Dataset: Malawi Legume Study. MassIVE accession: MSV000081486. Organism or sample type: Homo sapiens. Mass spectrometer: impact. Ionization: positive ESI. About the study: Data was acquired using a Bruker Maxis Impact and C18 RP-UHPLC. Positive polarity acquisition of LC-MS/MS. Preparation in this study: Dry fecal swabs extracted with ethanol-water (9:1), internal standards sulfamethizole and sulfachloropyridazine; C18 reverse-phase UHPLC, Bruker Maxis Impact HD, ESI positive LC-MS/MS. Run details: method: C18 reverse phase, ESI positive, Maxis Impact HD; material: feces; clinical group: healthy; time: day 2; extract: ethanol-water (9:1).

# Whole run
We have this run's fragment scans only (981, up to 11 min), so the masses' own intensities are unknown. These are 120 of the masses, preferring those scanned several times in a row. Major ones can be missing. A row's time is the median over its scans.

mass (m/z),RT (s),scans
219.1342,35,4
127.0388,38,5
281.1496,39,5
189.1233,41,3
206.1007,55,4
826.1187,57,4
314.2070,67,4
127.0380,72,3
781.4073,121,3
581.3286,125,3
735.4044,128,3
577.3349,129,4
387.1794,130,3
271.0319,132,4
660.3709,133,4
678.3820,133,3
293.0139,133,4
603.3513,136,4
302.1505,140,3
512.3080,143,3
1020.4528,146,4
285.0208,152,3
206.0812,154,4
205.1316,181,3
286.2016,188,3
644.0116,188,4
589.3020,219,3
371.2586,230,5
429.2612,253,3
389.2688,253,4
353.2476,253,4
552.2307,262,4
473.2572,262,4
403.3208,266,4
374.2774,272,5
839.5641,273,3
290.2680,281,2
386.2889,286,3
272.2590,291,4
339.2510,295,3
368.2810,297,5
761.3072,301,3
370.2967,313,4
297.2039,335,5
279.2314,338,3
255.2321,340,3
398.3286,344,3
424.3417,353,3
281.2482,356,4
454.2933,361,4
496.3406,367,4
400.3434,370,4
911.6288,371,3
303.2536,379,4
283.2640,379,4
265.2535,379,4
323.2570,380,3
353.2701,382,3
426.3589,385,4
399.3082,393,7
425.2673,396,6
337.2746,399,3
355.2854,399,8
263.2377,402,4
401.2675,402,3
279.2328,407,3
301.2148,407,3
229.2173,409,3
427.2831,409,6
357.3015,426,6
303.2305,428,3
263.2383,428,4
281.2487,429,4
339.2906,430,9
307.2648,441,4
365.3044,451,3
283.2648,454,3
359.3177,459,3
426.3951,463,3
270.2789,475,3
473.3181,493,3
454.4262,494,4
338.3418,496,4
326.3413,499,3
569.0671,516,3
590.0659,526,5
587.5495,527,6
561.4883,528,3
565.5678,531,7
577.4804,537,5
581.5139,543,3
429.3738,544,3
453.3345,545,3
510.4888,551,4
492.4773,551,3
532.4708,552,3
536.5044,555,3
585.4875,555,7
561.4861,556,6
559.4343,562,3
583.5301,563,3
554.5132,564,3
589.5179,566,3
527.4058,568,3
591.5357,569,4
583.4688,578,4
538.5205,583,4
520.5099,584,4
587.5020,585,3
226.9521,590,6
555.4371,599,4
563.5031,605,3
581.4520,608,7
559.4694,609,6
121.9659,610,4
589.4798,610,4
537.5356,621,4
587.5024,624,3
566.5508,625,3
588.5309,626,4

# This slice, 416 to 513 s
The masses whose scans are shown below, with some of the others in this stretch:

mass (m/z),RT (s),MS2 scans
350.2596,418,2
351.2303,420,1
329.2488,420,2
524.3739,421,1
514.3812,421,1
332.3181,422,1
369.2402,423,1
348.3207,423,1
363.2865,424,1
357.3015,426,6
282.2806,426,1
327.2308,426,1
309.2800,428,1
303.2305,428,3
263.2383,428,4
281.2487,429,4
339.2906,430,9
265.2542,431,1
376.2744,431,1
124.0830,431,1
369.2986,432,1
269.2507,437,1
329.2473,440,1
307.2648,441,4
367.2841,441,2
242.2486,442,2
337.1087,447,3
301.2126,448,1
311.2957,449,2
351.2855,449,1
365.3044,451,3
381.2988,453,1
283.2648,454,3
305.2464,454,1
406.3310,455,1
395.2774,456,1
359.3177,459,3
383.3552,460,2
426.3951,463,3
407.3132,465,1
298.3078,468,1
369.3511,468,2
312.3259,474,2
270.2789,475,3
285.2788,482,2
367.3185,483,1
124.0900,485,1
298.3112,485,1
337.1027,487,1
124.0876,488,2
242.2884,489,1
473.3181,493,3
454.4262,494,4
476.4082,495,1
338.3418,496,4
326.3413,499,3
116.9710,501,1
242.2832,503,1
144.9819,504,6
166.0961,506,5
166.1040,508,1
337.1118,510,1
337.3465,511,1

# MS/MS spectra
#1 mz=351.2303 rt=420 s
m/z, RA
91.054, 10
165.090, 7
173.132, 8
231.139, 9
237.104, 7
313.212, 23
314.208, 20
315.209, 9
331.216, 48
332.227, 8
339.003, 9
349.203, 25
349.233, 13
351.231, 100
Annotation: Composition C22H32NaO2+; not identified further. This ion alone may not settle the call.

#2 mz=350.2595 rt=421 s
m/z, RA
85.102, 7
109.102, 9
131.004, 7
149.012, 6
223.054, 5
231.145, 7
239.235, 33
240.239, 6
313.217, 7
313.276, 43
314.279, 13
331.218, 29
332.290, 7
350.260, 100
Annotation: Fragments with one fitting formula: 109.102 C8H13+, 85.102 C6H13+.

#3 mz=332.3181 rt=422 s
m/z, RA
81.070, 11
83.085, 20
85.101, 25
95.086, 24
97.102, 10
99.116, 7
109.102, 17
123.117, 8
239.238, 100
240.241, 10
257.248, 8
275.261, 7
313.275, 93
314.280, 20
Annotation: Fragments with one fitting formula: 123.117 C9H15+, 109.102 C8H13+, 99.116 C7H15+, 97.102 C7H13+, 95.086 C7H11+, 85.101 C6H13+, 83.085 C6H11+, 81.070 C6H9+. Ranked ion formulas (unconfirmed): C19H42NO3+ 0.28.

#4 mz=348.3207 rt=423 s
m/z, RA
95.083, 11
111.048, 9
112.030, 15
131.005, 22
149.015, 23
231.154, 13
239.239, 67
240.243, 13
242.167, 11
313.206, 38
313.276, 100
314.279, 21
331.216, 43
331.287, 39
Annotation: Not annotated.

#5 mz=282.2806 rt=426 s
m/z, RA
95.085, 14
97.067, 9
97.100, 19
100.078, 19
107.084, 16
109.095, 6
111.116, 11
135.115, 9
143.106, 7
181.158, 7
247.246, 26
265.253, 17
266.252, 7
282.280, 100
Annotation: Ion formula probably C18H36NO+.

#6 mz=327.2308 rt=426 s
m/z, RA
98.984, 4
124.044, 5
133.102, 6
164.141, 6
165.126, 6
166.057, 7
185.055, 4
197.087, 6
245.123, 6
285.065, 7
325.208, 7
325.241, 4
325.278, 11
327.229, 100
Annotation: Ion formula probably C20H32NaO2+. A better scan would help confirm this.

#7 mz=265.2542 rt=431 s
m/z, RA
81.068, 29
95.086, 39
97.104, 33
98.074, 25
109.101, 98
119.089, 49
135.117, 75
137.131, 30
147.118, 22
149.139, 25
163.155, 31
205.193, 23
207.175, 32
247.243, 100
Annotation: Losses from the precursor: H2O to 247.243. Ranked ion formulas (unconfirmed): C18H33O+ 0.70. Assuming C18H33O+: fragments: 247.243 C18H31+, 207.175 C14H23O+, 135.117 C10H15+, 109.101 C8H13+, 95.086 C7H11+.

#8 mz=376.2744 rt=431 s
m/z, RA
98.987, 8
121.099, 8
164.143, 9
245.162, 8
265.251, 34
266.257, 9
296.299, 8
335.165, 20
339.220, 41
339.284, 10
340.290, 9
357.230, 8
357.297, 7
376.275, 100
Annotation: No confident match or formula.

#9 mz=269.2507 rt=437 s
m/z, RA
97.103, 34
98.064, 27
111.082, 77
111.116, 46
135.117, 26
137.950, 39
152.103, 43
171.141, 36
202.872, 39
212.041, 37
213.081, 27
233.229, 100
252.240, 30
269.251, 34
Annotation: Losses from the precursor: 2 H2O to 233.229. Fragments with one fitting formula: 111.082 C7H11O+, 97.103 C7H13+.

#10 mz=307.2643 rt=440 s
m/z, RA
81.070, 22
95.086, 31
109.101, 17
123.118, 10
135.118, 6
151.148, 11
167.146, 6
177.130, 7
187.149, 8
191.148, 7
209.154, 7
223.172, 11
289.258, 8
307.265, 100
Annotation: C20H35O2+; most likely C20H34O2 as [M+H]+. No structure assigned.
Annotated peaks: m/z 307.265 precursor; m/z 209.154 C13H21O2+ loss of C7H14; m/z 151.148 C11H19+ loss of C9H16O2; m/z 135.118 C10H15+ loss of C10H20O2; m/z 123.118 C9H15+ loss of C11H20O2; m/z 109.101 C8H13+ loss of C12H22O2; m/z 95.086 C7H11+; m/z 81.070 C6H9+

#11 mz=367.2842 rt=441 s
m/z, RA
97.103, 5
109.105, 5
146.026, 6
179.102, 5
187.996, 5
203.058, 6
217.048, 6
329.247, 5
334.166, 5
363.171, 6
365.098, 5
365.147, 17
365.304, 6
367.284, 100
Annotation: Ion formula probably C20H40NaO4+. This ion alone may not settle the call.

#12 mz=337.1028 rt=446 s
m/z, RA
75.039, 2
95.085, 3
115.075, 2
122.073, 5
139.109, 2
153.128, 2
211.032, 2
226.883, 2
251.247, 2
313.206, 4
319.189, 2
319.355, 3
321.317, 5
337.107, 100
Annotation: Ion formula probably C18H18NaO5+. This ion alone may not settle the call.

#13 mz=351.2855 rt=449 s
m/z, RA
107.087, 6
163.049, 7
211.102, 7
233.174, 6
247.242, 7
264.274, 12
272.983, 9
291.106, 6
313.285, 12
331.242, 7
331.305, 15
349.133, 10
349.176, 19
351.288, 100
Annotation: Ion formula probably C20H40NaO3+. This ion alone may not settle the call.

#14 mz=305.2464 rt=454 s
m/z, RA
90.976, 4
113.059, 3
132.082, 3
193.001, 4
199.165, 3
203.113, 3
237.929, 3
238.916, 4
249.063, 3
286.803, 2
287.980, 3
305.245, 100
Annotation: Ion formula probably C20H33O2+. A better scan would help confirm this.

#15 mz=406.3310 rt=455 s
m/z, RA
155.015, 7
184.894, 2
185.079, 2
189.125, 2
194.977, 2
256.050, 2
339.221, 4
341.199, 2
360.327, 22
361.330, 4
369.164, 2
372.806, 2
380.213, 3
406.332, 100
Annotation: Ion formula probably C25H44NO3+.
Annotated peaks: m/z 406.332 precursor; m/z 360.327 C24H42NO+ loss of CH2O2

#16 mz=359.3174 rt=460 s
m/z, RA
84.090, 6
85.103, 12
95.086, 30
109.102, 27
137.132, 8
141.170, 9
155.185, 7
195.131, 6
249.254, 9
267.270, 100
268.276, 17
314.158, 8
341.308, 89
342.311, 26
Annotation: Likely the lipid MG 18:0 (C21H42O4, [M+H]+).
Annotated peaks: m/z 341.308 C21H41O3+ loss of H2O; m/z 267.270 C18H35O+ loss of C3H8O3; m/z 137.132 C10H17+; m/z 109.102 C8H13+; m/z 95.086 C7H11+

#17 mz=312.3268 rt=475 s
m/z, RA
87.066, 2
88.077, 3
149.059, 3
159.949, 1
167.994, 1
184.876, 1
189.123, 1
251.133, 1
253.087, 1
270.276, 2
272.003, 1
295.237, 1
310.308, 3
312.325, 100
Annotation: Ion formula probably C20H42NO+.

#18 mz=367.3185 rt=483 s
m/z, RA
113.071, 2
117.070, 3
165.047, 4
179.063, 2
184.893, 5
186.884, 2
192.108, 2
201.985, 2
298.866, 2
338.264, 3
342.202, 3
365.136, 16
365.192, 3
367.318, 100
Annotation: Ion formula probably C21H44NaO3+. A better scan would help confirm this.

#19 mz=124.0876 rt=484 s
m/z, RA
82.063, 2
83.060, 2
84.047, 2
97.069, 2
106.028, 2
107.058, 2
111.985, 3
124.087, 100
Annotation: Ion formula probably C6H10N3+.

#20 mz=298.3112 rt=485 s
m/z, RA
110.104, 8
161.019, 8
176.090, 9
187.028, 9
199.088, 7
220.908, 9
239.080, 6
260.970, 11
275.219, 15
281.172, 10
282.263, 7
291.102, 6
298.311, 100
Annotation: Ion formula probably C19H40NO+.

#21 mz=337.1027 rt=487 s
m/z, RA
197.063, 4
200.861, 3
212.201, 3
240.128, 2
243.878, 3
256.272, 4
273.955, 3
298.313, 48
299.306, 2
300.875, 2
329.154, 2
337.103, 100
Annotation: Ion formula probably C18H18NaO5+. A better scan would help confirm this.

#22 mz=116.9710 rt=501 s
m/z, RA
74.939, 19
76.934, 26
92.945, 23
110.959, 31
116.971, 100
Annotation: Likely inorganic or metal-containing ion.

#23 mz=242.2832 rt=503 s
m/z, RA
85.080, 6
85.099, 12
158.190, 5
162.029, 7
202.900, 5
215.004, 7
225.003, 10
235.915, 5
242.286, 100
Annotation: Ion formula probably C16H36N+. A better scan would help confirm this.

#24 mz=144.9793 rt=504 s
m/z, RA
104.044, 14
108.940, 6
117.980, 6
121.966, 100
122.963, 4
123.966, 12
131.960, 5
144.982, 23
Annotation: Likely inorganic or metal-containing ion. A better scan would help confirm this.

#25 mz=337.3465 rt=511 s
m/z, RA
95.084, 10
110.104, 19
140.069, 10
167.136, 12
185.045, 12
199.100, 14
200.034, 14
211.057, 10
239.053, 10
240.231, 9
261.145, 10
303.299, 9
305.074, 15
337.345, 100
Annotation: Ion formula probably C23H45O+. This ion alone may not settle the call.

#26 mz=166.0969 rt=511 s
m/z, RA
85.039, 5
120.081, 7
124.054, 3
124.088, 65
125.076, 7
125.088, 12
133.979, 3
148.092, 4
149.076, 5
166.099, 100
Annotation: Ion formula probably C8H12N3O+. A better scan would help confirm this.

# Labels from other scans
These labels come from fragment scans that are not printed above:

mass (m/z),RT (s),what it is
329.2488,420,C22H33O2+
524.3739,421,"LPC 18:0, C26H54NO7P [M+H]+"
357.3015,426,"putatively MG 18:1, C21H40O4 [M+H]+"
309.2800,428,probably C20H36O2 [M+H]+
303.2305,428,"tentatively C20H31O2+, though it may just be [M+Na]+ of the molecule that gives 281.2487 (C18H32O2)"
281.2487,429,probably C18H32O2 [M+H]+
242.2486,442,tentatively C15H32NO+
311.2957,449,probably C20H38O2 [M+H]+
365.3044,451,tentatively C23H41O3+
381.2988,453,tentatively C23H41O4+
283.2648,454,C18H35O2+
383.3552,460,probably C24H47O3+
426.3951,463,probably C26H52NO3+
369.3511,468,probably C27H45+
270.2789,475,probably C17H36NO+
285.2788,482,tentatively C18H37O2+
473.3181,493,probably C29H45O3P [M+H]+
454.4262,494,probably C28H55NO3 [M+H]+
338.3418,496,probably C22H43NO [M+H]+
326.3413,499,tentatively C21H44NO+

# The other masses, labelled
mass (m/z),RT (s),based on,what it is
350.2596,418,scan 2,unassigned
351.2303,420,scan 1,probably C22H32NaO2+
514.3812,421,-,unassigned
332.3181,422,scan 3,unassigned
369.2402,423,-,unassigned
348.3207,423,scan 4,unassigned
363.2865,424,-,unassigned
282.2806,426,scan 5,tentatively C18H36NO+
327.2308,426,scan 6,tentatively C20H32NaO2+
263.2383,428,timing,probably [M+H-H2O]+ of the molecule that gives 281.2487 (C18H32O2)
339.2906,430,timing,probably [M+H-H2O]+ of the molecule that gives 357.3015 (putatively MG 18:1)
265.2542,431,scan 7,unassigned
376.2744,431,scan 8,unassigned
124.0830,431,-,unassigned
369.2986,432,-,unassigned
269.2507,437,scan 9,unassigned
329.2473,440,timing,probably [M+Na]+ of the molecule that gives 307.2648 (C20H34O2)
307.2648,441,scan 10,probably C20H34O2 [M+H]+
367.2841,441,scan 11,tentatively C20H40NaO4+
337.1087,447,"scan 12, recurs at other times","tentatively C18H18NaO5+ (perhaps background, or a peak's tail)"
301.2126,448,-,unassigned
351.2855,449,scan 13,tentatively C20H40NaO3+
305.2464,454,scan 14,tentatively C20H33O2+
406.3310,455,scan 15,tentatively C25H44NO3+
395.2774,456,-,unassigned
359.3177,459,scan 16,"likely MG 18:0, C21H42O4 [M+H]+"
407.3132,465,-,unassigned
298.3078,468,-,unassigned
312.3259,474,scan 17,tentatively C20H42NO+
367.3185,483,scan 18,tentatively C21H44NaO3+
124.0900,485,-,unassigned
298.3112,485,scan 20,tentatively C19H40NO+
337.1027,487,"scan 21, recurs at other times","tentatively C18H18NaO5+ (perhaps background, or a peak's tail)"
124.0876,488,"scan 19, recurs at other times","tentatively C6H10N3+ (perhaps background, or a peak's tail)"
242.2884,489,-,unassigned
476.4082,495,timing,probably [M+Na]+ of the molecule that gives 454.4262 (C28H55NO3)
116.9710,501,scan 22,probably an inorganic or metal-containing ion
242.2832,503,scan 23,tentatively C16H36N+
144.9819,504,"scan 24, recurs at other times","probably an inorganic or metal-containing ion (perhaps background, or a peak's tail)"
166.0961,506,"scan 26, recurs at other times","tentatively C8H12N3O+ (perhaps background, or a peak's tail)"
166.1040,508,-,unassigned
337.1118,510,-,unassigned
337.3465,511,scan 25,tentatively C23H45O+

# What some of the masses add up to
- At 426 s, 2 masses probably come from one molecule, putatively MG 18:1 (C21H40O4): 357.3015 [M+H]+ and 339.2906 [M+H-H2O]+.
- At 429 s, 2 masses probably come from one molecule, C18H32O2: 281.2487 [M+H]+ and 263.2383 [M+H-H2O]+.
- At 441 s, 2 masses probably come from one molecule, C20H34O2: 307.2648 [M+H]+ and 329.2473 [M+Na]+.
- At 494 s, 2 masses probably come from one molecule, C28H55NO3: 454.4262 [M+H]+ and 476.4082 [M+Na]+.